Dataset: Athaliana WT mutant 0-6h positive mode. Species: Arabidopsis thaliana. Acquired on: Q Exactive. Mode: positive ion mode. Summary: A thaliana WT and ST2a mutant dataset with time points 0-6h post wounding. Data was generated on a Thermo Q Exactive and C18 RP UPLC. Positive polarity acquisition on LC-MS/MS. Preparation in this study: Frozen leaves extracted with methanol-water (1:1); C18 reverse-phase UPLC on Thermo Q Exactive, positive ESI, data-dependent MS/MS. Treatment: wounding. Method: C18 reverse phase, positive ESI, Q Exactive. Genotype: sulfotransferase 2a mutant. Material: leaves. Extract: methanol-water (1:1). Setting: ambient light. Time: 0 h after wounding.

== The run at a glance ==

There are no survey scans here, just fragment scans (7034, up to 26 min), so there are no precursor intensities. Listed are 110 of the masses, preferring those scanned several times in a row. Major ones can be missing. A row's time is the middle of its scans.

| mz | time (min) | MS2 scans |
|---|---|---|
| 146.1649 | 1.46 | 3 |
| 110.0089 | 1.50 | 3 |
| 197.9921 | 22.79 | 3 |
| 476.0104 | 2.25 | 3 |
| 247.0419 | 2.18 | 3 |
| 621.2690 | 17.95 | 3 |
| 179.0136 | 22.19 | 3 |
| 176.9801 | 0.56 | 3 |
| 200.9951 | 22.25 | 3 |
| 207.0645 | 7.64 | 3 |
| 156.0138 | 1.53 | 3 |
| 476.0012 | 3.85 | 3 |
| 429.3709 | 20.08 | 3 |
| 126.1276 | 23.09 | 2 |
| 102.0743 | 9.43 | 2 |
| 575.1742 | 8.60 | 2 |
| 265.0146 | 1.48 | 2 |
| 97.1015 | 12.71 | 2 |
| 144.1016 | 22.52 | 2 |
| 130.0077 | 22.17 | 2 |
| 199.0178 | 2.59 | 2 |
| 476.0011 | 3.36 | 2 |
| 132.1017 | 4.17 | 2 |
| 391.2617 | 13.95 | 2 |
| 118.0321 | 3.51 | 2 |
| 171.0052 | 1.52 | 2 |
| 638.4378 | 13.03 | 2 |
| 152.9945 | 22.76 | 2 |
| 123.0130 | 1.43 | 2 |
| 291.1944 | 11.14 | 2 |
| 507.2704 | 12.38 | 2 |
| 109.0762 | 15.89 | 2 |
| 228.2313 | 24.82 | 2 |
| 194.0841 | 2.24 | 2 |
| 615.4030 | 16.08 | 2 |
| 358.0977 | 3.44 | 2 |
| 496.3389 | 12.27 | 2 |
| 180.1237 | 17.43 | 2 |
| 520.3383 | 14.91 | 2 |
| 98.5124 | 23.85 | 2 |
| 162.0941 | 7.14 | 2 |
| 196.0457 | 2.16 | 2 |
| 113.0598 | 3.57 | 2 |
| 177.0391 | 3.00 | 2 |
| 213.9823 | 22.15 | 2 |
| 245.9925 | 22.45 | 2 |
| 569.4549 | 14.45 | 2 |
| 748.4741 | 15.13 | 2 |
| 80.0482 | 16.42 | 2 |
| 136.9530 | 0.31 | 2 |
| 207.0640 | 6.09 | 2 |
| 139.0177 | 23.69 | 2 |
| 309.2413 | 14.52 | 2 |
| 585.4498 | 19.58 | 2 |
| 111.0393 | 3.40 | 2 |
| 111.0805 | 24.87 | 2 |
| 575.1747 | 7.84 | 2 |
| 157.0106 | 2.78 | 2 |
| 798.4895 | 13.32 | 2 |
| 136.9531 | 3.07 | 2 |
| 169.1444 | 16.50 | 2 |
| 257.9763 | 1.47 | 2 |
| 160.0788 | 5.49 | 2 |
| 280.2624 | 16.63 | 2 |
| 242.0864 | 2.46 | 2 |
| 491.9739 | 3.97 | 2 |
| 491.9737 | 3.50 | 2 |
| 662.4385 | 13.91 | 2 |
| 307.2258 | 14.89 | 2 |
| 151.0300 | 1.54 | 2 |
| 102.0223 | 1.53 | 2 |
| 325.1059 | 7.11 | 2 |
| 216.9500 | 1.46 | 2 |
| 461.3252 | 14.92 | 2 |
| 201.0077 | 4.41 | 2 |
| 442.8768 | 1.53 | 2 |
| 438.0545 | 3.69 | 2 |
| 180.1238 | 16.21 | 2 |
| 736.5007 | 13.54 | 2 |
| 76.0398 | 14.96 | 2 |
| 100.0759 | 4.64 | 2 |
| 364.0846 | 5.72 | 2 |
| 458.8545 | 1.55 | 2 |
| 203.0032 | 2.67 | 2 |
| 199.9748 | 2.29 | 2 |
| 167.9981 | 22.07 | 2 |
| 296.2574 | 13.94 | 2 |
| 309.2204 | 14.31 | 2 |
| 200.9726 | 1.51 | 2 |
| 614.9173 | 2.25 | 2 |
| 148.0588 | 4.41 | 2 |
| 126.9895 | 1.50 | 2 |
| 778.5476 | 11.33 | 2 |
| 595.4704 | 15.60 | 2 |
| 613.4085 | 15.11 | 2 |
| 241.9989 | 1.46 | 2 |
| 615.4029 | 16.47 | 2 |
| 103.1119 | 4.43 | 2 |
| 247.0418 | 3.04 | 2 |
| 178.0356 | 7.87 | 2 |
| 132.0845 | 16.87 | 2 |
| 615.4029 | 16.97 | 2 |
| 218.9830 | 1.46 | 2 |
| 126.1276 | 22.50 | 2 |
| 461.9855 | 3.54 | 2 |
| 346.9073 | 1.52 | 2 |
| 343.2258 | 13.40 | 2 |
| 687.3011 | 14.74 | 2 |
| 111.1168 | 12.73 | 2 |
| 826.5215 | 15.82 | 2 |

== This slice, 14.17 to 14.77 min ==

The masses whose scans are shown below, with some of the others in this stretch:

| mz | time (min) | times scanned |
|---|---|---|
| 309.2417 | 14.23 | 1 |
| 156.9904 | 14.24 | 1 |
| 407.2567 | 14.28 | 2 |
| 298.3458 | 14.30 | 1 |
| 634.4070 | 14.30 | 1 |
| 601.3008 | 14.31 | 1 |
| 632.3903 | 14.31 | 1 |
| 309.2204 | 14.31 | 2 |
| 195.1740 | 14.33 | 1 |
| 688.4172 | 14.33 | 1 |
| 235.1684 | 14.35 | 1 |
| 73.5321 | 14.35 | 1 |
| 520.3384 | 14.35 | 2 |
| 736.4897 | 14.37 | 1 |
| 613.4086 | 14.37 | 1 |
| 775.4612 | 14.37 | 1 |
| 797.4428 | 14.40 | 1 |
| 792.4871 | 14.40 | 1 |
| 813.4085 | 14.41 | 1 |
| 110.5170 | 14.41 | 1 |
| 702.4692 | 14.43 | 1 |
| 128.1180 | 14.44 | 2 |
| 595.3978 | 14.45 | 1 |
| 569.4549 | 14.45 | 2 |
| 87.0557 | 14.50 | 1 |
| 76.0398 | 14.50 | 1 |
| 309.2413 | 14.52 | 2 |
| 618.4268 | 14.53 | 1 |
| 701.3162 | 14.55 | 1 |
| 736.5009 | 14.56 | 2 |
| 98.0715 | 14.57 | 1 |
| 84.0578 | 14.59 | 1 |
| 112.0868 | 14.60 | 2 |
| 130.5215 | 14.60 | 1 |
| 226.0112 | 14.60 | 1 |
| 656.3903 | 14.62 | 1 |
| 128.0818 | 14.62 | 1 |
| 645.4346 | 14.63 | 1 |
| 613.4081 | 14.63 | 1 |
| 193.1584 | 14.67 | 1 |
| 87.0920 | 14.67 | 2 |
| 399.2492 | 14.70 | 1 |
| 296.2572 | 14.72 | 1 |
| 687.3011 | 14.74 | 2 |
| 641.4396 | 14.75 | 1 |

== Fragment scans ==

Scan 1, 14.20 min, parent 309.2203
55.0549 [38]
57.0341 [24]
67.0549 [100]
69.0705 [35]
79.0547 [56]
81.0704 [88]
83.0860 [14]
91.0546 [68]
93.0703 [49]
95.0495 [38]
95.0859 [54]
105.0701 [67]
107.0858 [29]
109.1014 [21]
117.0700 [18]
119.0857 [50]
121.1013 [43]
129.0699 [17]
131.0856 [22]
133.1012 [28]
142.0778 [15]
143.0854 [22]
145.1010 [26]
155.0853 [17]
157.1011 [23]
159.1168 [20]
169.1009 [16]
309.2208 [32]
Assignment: Composition C22H29O+; not identified further.
Peak assignments: m/z 55.0549 C4H7+; m/z 57.0341 C3H5O+; m/z 67.0549 C5H7+; m/z 69.0705 C5H9+; m/z 79.0547 C6H7+; m/z 81.0704 C6H9+; m/z 83.0860 C6H11+; m/z 91.0546 C7H7+; m/z 93.0703 C7H9+; m/z 95.0495 C6H7O+; m/z 95.0859 C7H11+; m/z 105.0701 C8H9+; m/z 107.0858 C8H11+; m/z 109.1014 C8H13+; m/z 117.0700 C9H9+ loss of C13H20O; m/z 119.0857 C9H11+ loss of C13H18O; m/z 121.1013 C9H13+ loss of C13H16O; m/z 129.0699 C10H9+ loss of C12H20O; m/z 131.0856 C10H11+ loss of C12H18O; m/z 133.1012 C10H13+ loss of C12H16O; m/z 142.0778 C11H10+•; m/z 143.0854 C11H11+ loss of C11H18O; m/z 145.1010 C11H13+ loss of C11H16O; m/z 155.0853 C12H11+ loss of C10H18O; m/z 157.1011 C12H13+ loss of C10H16O; m/z 159.1168 C12H15+ loss of C10H14O; m/z 169.1009 C13H13+ loss of C9H16O; m/z 309.2208 C22H29O+ precursor

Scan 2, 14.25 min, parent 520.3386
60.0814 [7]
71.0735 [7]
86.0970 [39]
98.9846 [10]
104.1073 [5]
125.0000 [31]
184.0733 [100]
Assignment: Lipid: LPC 18:2 (C26H50NO7P, [M+H]+).
Peak assignments: m/z 60.0814 C3H10N+; m/z 86.0970 C5H12N+; m/z 98.9846 H4O4P+; m/z 104.1073 C5H14NO+; m/z 125.0000 C2H6O4P+; m/z 184.0733 C5H15NO4P+

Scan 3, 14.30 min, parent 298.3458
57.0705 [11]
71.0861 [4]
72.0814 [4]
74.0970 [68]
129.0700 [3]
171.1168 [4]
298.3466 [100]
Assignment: Composition C20H44N+; not identified further. Likely class: Organonitrogen compounds.
Peak assignments: m/z 57.0705 C4H9+; m/z 71.0861 C5H11+; m/z 72.0814 C4H10N+; m/z 74.0970 C4H12N+; m/z 298.3466 C20H44N+ precursor

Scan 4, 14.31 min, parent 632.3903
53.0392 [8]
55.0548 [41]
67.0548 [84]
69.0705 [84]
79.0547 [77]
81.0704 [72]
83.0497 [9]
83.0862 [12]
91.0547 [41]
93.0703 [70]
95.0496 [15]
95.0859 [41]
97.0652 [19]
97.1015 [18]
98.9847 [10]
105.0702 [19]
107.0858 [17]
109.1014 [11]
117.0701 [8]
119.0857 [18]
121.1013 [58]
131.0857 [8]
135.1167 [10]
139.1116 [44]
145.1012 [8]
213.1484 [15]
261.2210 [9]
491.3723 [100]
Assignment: Fragments with one fitting formula: 145.1012 C11H13+, 135.1167 C10H15+, 131.0857 C10H11+, 121.1013 C9H13+, 119.0857 C9H11+, 117.0701 C9H9+, 109.1014 C8H13+, 107.0858 C8H11+, 105.0702 C8H9+, 97.1015 C7H13+, 97.0652 C6H9O+, 95.0859 C7H11+, 95.0496 C6H7O+, 93.0703 C7H9+, 91.0547 C7H7+, 83.0862 C6H11+, 83.0497 C5H7O+, 81.0704 C6H9+, 79.0547 C6H7+, 69.0705 C5H9+, 67.0548 C5H7+, 55.0548 C4H7+, 53.0392 C4H5+. Commonly read as 91.0547 (benzyl or tropylium), though other structures fit. No confident formula. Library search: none.

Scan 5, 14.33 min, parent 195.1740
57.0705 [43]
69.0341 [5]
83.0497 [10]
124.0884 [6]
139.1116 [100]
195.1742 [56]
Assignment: Composition C13H23O+; not identified further.
Peak assignments: m/z 57.0705 C4H9+ loss of C9H14O; m/z 69.0341 C4H5O+ loss of C9H18; m/z 83.0497 C5H7O+ loss of C8H16; m/z 139.1116 C9H15O+ loss of C4H8; m/z 195.1742 C13H23O+ precursor

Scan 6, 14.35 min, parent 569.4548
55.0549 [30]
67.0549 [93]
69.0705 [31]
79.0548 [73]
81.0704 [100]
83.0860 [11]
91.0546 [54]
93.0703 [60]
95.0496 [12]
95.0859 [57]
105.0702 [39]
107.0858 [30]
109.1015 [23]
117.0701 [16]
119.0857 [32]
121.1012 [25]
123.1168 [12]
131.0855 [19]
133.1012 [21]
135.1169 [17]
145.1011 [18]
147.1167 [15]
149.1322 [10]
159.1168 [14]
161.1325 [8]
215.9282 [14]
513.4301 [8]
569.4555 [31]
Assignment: Best ion formula, uncertain: C37H61O4+.
Peak assignments: m/z 55.0549 C4H7+; m/z 67.0549 C5H7+; m/z 69.0705 C5H9+; m/z 79.0548 C6H7+; m/z 81.0704 C6H9+; m/z 83.0860 C6H11+; m/z 91.0546 C7H7+; m/z 93.0703 C7H9+; m/z 95.0496 C6H7O+; m/z 95.0859 C7H11+; m/z 105.0702 C8H9+; m/z 107.0858 C8H11+; m/z 109.1015 C8H13+; m/z 117.0701 C9H9+; m/z 119.0857 C9H11+; m/z 121.1012 C9H13+; m/z 123.1168 C9H15+; m/z 131.0855 C10H11+; m/z 133.1012 C10H13+; m/z 135.1169 C10H15+; m/z 145.1011 C11H13+; m/z 147.1167 C11H15+; m/z 149.1322 C11H17+; m/z 159.1168 C12H15+; m/z 161.1325 C12H17+; m/z 513.4301 C34H57O3+ loss of C3H4O; m/z 569.4555 C37H61O4+ precursor

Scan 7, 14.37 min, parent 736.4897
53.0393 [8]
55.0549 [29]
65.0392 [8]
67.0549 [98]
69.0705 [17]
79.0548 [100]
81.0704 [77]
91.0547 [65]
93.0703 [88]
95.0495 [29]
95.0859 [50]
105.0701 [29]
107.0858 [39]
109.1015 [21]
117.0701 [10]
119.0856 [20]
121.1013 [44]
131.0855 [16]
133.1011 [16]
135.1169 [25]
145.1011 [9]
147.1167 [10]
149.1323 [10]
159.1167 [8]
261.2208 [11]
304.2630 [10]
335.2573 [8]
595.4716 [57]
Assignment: Fragments are those of a phosphatidylethanolamine. Mass fits PE 36:6, C41H70NO8P, as [M+H]+.
Peak assignments: m/z 53.0393 C4H5+; m/z 55.0549 C4H7+; m/z 65.0392 C5H5+; m/z 67.0549 C5H7+; m/z 69.0705 C5H9+; m/z 79.0548 C6H7+; m/z 81.0704 C6H9+; m/z 91.0547 C7H7+; m/z 93.0703 C7H9+; m/z 95.0495 C6H7O+; m/z 95.0859 C7H11+; m/z 105.0701 C8H9+; m/z 107.0858 C8H11+; m/z 109.1015 C8H13+; m/z 117.0701 C9H9+; m/z 119.0856 C9H11+; m/z 121.1013 C9H13+; m/z 131.0855 C10H11+; m/z 133.1011 C10H13+; m/z 135.1169 C10H15+; m/z 145.1011 C11H13+; m/z 147.1167 C11H15+; m/z 149.1323 C11H17+; m/z 159.1167 C12H15+

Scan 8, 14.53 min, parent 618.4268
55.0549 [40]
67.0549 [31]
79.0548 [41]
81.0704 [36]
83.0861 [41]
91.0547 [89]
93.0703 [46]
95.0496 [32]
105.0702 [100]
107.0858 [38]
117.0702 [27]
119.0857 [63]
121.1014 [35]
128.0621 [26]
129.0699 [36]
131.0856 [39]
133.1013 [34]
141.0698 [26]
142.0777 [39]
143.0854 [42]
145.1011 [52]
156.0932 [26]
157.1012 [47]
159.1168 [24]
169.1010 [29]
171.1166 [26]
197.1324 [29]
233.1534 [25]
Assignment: Fragments with one fitting formula: 169.1010 C13H13+, 159.1168 C12H15+, 157.1012 C12H13+, 145.1011 C11H13+, 143.0854 C11H11+, 141.0698 C11H9+, 133.1013 C10H13+, 131.0856 C10H11+, 129.0699 C10H9+, 121.1014 C9H13+, 119.0857 C9H11+, 117.0702 C9H9+, 107.0858 C8H11+, 105.0702 C8H9+, 95.0496 C6H7O+, 93.0703 C7H9+, 91.0547 C7H7+, 83.0861 C6H11+, 81.0704 C6H9+, 79.0548 C6H7+, 67.0549 C5H7+, 55.0549 C4H7+. Commonly read as 91.0547 (benzyl or tropylium), though other structures fit. Tentative formulas, best first: C36H61NO5P+ 0.27. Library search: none.

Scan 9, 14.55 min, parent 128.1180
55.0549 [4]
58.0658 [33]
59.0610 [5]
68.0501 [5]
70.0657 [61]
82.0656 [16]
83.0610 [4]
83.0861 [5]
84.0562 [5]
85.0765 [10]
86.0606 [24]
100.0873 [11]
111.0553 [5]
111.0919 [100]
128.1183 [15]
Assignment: Composition C6H14N3+; not identified further.
Chance of each structure for C6H13N3 [M+H]+: 3-(3-aminopropylamino)propanenitrile, N#CCCNCCCN: 10%; (2-methyl-1,4,5,6-tetrahydropyrimidin-6-yl)methanamine, CC1=NCCC(CN)N1: 6%; other: 84%
Peak assignments: m/z 55.0549 C4H7+ loss of C2H7N3; m/z 58.0658 C3H8N+ loss of C3H6N2; m/z 59.0610 C2H7N2+ loss of C4H7N; m/z 68.0501 C4H6N+ loss of C2H8N2; m/z 70.0657 C4H8N+ loss of C2H6N2; m/z 82.0656 C5H8N+ loss of CH6N2; m/z 83.0610 C4H7N2+ loss of C2H7N; m/z 84.0562 C3H6N3+ loss of C3H8; m/z 85.0765 C4H9N2+ loss of C2H5N; m/z 100.0873 C4H10N3+ loss of C2H4; m/z 111.0919 C6H11N2+ loss of NH3; m/z 128.1183 C6H14N3+ precursor

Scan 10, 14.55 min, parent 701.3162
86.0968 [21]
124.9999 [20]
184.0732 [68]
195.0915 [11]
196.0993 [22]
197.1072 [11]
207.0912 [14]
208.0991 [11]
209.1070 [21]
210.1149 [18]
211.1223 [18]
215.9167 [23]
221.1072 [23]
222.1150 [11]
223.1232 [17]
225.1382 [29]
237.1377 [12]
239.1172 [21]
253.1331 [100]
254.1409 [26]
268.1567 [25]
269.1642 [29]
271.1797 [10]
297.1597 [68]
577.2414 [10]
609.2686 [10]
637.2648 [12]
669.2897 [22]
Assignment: Fragments with one fitting formula: 86.0968 C5H12N+. No confident formula. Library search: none.

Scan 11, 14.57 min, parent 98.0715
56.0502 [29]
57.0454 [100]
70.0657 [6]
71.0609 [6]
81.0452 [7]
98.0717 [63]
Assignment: Best ion formula, uncertain: C4H8N3+.
Peak assignments: m/z 56.0502 C3H6N+ loss of CH2N2; m/z 57.0454 C2H5N2+ loss of C2H3N; m/z 71.0609 C3H7N2+ loss of HCN; m/z 81.0452 C4H5N2+ loss of NH3; m/z 98.0717 C4H8N3+ precursor

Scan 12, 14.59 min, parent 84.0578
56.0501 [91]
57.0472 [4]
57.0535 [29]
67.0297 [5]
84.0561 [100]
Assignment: Likely formula C3H5N3 ([M+H]+, ion C3H6N3+).

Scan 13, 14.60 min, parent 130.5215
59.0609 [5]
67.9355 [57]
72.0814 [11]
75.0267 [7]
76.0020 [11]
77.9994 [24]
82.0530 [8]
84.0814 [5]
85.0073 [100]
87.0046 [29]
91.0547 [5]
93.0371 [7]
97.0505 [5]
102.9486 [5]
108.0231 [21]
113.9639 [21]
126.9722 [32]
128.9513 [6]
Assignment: No confident formula. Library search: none.

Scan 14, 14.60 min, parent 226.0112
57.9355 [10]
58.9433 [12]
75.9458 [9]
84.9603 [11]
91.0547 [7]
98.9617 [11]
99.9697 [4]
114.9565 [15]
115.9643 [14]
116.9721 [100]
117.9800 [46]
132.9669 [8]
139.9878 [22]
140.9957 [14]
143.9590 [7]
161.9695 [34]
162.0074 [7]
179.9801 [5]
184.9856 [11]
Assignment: Reads as inorganic or metal-containing ion.

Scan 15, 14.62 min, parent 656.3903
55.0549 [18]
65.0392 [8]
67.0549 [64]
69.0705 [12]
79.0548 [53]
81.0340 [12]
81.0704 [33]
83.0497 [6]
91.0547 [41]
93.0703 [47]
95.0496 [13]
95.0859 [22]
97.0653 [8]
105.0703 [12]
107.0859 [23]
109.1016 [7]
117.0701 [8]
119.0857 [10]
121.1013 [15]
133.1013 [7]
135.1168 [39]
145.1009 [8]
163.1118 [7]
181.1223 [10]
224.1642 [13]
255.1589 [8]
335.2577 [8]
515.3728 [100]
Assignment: Best ion formula, uncertain: C34H59NO9P+.
Peak assignments: m/z 55.0549 C4H7+; m/z 65.0392 C5H5+; m/z 67.0549 C5H7+; m/z 69.0705 C5H9+; m/z 79.0548 C6H7+; m/z 81.0340 C5H5O+; m/z 81.0704 C6H9+; m/z 83.0497 C5H7O+; m/z 91.0547 C7H7+; m/z 93.0703 C7H9+; m/z 95.0496 C6H7O+; m/z 95.0859 C7H11+; m/z 97.0653 C6H9O+; m/z 105.0703 C8H9+; m/z 107.0859 C8H11+; m/z 109.1016 C8H13+; m/z 117.0701 C9H9+; m/z 119.0857 C9H11+; m/z 121.1013 C9H13+; m/z 133.1013 C10H13+; m/z 135.1168 C10H15+; m/z 145.1009 C11H13+; m/z 163.1118 C11H15O+; m/z 181.1223 C11H17O2+; m/z 224.1642 C13H22NO2+; m/z 255.1589 C14H23O4+

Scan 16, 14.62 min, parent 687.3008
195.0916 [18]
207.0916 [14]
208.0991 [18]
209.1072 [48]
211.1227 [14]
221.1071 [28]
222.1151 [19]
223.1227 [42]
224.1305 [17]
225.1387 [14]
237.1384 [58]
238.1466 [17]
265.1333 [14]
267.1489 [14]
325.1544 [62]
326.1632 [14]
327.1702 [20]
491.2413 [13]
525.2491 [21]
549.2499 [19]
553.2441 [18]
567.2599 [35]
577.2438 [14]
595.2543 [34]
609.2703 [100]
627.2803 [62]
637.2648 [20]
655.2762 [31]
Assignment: Best ion formula, uncertain: C37H43N4O9+.
Peak assignments: m/z 195.0916 C13H11N2+; m/z 207.0916 C14H11N2+; m/z 208.0991 C14H12N2+•; m/z 209.1072 C14H13N2+; m/z 211.1227 C14H15N2+; m/z 221.1071 C15H13N2+; m/z 222.1151 C15H14N2+•; m/z 223.1227 C15H15N2+; m/z 224.1305 C15H16N2+•; m/z 225.1387 C15H17N2+; m/z 237.1384 C16H17N2+; m/z 238.1466 C16H18N2+•; m/z 265.1333 C17H17N2O+; m/z 267.1489 C17H19N2O+; m/z 325.1544 C19H21N2O3+; m/z 326.1632 C19H22N2O3+•; m/z 327.1702 C19H23N2O3+; m/z 491.2413 C25H35N2O8+ loss of C12H8N2O; m/z 577.2438 C33H37O9+ loss of C4H6N4; m/z 595.2543 C31H37N3O9+•; m/z 655.2762 C36H39N4O8+ loss of CH4O

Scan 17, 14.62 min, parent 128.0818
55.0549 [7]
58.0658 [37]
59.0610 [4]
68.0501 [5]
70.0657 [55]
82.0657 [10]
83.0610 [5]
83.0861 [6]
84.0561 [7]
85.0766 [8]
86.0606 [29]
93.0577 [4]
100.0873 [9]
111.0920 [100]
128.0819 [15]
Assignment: Best ion formula, uncertain: C5H10N3O+.
Peak assignments: m/z 55.0549 C4H7+ loss of CH3N3O; m/z 58.0658 C3H8N+ loss of C2H2N2O; m/z 59.0610 C2H7N2+ loss of C3H3NO; m/z 68.0501 C4H6N+ loss of CH4N2O; m/z 70.0657 C4H8N+ loss of CH2N2O; m/z 83.0610 C4H7N2+ loss of CH3NO; m/z 84.0561 C3H6N3+ loss of C2H4O; m/z 85.0766 C4H9N2+ loss of HNCO; m/z 86.0606 C4H8NO+ loss of CH2N2; m/z 100.0873 C4H10N3+ loss of CO; m/z 128.0819 C5H10N3O+ precursor

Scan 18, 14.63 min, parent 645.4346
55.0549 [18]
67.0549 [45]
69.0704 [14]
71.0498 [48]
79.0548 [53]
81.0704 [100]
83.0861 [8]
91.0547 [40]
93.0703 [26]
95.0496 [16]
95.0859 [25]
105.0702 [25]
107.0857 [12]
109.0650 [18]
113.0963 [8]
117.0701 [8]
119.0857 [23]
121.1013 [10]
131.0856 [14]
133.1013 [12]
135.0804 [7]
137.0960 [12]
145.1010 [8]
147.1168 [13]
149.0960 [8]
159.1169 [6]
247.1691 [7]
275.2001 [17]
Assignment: Composition C38H61O8+; not identified further.
Peak assignments: m/z 55.0549 C4H7+; m/z 67.0549 C5H7+; m/z 69.0704 C5H9+; m/z 71.0498 C4H7O+; m/z 79.0548 C6H7+; m/z 81.0704 C6H9+; m/z 83.0861 C6H11+; m/z 91.0547 C7H7+; m/z 93.0703 C7H9+; m/z 95.0496 C6H7O+; m/z 95.0859 C7H11+; m/z 105.0702 C8H9+; m/z 107.0857 C8H11+; m/z 109.0650 C7H9O+; m/z 113.0963 C7H13O+; m/z 117.0701 C9H9+; m/z 119.0857 C9H11+; m/z 121.1013 C9H13+; m/z 131.0856 C10H11+; m/z 133.1013 C10H13+; m/z 135.0804 C9H11O+; m/z 137.0960 C9H13O+; m/z 145.1010 C11H13+; m/z 147.1168 C11H15+; m/z 149.0960 C10H13O+; m/z 159.1169 C12H15+; m/z 247.1691 C16H23O2+

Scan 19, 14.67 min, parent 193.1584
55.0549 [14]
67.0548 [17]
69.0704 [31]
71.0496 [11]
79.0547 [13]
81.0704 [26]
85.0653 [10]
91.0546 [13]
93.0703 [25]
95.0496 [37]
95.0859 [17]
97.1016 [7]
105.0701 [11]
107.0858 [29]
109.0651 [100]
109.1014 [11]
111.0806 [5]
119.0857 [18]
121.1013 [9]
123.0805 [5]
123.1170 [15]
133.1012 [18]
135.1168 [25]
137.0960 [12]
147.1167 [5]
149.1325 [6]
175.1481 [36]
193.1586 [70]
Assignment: Composition C13H21O+; not identified further.
Chance of each structure for C13H20O [M+H]+: Ionone, CC(=O)C=CC1C(C)=CCCC1(C)C: 39%; pseudoionone, CC(=O)C=CC=C(C)CCC=C(C)C: 10%; 7-methyl-4-propan-2-yl-1,3,3a,4,5,7a-hexahydroinden-2-one, CC1=CCC(C(C)C)C2CC(=O)CC12: 4%; other: 47%
Peak assignments: m/z 55.0549 C4H7+ loss of C9H14O; m/z 67.0548 C5H7+ loss of C8H14O; m/z 69.0704 C5H9+ loss of C8H12O; m/z 71.0496 C4H7O+ loss of C9H14; m/z 79.0547 C6H7+ loss of C7H14O; m/z 81.0704 C6H9+ loss of C7H12O; m/z 85.0653 C5H9O+ loss of C8H12; m/z 91.0546 C7H7+ loss of C6H14O; m/z 93.0703 C7H9+ loss of C6H12O; m/z 95.0496 C6H7O+ loss of C7H14; m/z 95.0859 C7H11+ loss of C6H10O; m/z 97.1016 C7H13+ loss of C6H8O; m/z 105.0701 C8H9+ loss of C5H12O; m/z 107.0858 C8H11+ loss of C5H10O; m/z 109.0651 C7H9O+ loss of C6H12; m/z 109.1014 C8H13+ loss of C5H8O; m/z 111.0806 C7H11O+ loss of C6H10; m/z 119.0857 C9H11+ loss of C4H10O; m/z 121.1013 C9H13+ loss of C4H8O; m/z 123.0805 C8H11O+ loss of C5H10; m/z 123.1170 C9H15+ loss of C4H6O; m/z 133.1012 C10H13+ loss of C3H8O; m/z 135.1168 C10H15+ loss of C3H6O; m/z 137.0960 C9H13O+ loss of C4H8; m/z 147.1167 C11H15+ loss of C2H6O; m/z 149.1325 C11H17+ loss of C2H4O; m/z 175.1481 C13H19+ loss of H2O; m/z 193.1586 C13H21O+ precursor

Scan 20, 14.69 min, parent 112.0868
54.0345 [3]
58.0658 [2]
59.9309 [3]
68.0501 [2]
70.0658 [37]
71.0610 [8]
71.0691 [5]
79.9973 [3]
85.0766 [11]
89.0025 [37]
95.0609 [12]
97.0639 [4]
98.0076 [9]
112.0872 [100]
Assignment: Likely formula C5H9N3 ([M+H]+, ion C5H10N3+). Likely class: Azoles.
Chance of each structure for C5H9N3 [M+H]+: 4,5-dimethyl-1H-imidazol-2-amine, Cc1nc(N)[nH]c1C: 28%; 3,5-dimethyl-4H-imidazol-2-imine, CC1=NC(=N)N(C)C1: 5%; 4-methyl-1,4-dihydropyrimidin-2-amine, CC1C=CNC(N)=N1: 4%; other: 63%
Peak assignments: m/z 54.0345 C3H4N+ loss of C2H6N2; m/z 58.0658 C3H8N+ loss of C2H2N2; m/z 68.0501 C4H6N+ loss of CH4N2; m/z 70.0658 C4H8N+ loss of CH2N2; m/z 71.0610 C3H7N2+ loss of C2H3N; m/z 85.0766 C4H9N2+ loss of HCN; m/z 95.0609 C5H7N2+ loss of NH3; m/z 112.0872 C5H10N3+ precursor

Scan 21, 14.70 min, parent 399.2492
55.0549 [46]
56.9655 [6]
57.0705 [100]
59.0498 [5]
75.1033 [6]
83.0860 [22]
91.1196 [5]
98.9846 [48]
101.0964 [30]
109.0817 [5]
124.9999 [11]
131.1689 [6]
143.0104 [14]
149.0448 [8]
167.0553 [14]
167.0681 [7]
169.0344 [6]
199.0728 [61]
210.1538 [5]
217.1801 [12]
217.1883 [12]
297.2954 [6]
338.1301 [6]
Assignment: Tentative: Tri(butoxyethyl)phosphate (C18H39O7P, [M+H]+), CCCCOCCOP(=O)(OCCOCCCC)OCCOCCCC, or a close isomer. Compound class: Organic phosphoric acids and derivatives.
Peak assignments: m/z 55.0549 C4H7+; m/z 57.0705 C4H9+; m/z 59.0498 C3H7O+; m/z 83.0860 C6H11+; m/z 98.9846 H4O4P+; m/z 101.0964 C6H13O+; m/z 124.9999 C2H6O4P+; m/z 143.0104 C2H8O5P+; m/z 199.0728 C6H16O5P+

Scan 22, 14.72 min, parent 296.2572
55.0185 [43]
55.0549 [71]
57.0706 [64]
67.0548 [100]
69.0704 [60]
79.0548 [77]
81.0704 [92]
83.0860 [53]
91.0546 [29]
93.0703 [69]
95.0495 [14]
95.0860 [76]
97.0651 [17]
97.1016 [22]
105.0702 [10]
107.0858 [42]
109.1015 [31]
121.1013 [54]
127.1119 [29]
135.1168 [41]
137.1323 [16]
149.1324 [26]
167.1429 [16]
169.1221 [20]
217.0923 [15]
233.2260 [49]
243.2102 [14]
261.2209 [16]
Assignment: Composition C18H34NO2+; not identified further.
Peak assignments: m/z 55.0185 C3H3O+; m/z 55.0549 C4H7+; m/z 57.0706 C4H9+; m/z 67.0548 C5H7+; m/z 69.0704 C5H9+; m/z 79.0548 C6H7+; m/z 81.0704 C6H9+; m/z 83.0860 C6H11+; m/z 91.0546 C7H7+; m/z 93.0703 C7H9+; m/z 95.0495 C6H7O+; m/z 95.0860 C7H11+; m/z 97.0651 C6H9O+ loss of C12H25NO; m/z 97.1016 C7H13+ loss of C11H21NO2; m/z 105.0702 C8H9+; m/z 107.0858 C8H11+ loss of C10H23NO2; m/z 109.1015 C8H13+ loss of C10H21NO2; m/z 121.1013 C9H13+ loss of C9H21NO2; m/z 127.1119 C8H15O+ loss of C10H19NO; m/z 135.1168 C10H15+ loss of C8H19NO2; m/z 137.1323 C10H17+ loss of C8H17NO2; m/z 149.1324 C11H17+ loss of C7H17NO2; m/z 167.1429 C11H19O+ loss of C7H15NO; m/z 169.1221 C10H17O2+ loss of C8H17N; m/z 233.2260 C17H29+ loss of CH5NO2

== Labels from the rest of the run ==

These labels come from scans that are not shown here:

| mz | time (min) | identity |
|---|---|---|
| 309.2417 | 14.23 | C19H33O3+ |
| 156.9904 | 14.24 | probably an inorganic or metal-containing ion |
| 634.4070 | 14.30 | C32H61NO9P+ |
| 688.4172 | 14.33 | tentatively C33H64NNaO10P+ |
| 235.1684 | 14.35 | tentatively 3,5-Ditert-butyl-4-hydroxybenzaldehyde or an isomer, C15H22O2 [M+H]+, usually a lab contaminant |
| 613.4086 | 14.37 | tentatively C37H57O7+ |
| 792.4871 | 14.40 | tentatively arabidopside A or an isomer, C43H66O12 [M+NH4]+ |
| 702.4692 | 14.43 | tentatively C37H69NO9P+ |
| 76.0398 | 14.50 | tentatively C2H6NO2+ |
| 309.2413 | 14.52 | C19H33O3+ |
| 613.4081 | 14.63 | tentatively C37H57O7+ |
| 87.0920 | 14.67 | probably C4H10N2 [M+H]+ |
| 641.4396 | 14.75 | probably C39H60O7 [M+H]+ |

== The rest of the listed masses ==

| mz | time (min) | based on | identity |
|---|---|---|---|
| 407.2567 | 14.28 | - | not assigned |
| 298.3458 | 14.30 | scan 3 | C20H44N+ |
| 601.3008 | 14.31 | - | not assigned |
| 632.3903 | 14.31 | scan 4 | not assigned |
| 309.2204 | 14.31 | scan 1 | C22H29O+ |
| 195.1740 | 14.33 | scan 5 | C13H23O+ |
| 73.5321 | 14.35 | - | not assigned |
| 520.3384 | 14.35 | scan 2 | LPC 18:2, C26H50NO7P [M+H]+ |
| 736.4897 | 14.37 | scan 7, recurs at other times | PE 36:6, C41H70NO8P [M+H]+ (perhaps background, or a peak's tail) |
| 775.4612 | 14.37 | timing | probably [M+H]+ of the molecule that gives 792.4871 (tentatively arabidopside A or an isomer) |
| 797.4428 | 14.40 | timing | probably [M+Na]+ of the molecule that gives 792.4871 (tentatively arabidopside A or an isomer) |
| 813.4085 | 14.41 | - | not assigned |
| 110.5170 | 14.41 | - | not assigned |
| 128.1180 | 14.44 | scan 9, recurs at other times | C6H14N3+ (perhaps background, or a peak's tail) |
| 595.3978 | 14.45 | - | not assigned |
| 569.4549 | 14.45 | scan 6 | tentatively C37H61O4+ |
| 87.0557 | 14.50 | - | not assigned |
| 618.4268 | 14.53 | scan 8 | not assigned |
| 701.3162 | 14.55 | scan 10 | not assigned |
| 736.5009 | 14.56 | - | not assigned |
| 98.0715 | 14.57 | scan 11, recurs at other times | tentatively C4H8N3+ (perhaps background, or a peak's tail) |
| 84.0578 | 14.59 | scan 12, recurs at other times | probably C3H5N3 [M+H]+ (perhaps background, or a peak's tail) |
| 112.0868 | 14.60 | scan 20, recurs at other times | probably C5H9N3 [M+H]+ (perhaps background, or a peak's tail) |
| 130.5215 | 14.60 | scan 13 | not assigned |
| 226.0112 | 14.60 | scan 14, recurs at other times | probably an inorganic or metal-containing ion (perhaps background, or a peak's tail) |
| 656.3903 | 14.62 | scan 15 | tentatively C34H59NO9P+ |
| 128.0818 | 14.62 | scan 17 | tentatively C5H10N3O+ |
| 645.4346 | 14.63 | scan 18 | C38H61O8+ |
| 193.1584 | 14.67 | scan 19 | C13H21O+ |
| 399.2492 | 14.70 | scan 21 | tentatively Tri(butoxyethyl)phosphate or an isomer, C18H39O7P [M+H]+, usually a lab contaminant |
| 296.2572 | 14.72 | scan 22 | C18H34NO2+ |
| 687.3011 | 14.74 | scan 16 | tentatively C37H43N4O9+ |

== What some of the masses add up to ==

- At 14.40 min, 3 masses probably come from one molecule, tentatively arabidopside A or an isomer (C43H66O12): 792.4871 [M+NH4]+, 775.4612 [M+H]+ and 797.4428 [M+Na]+.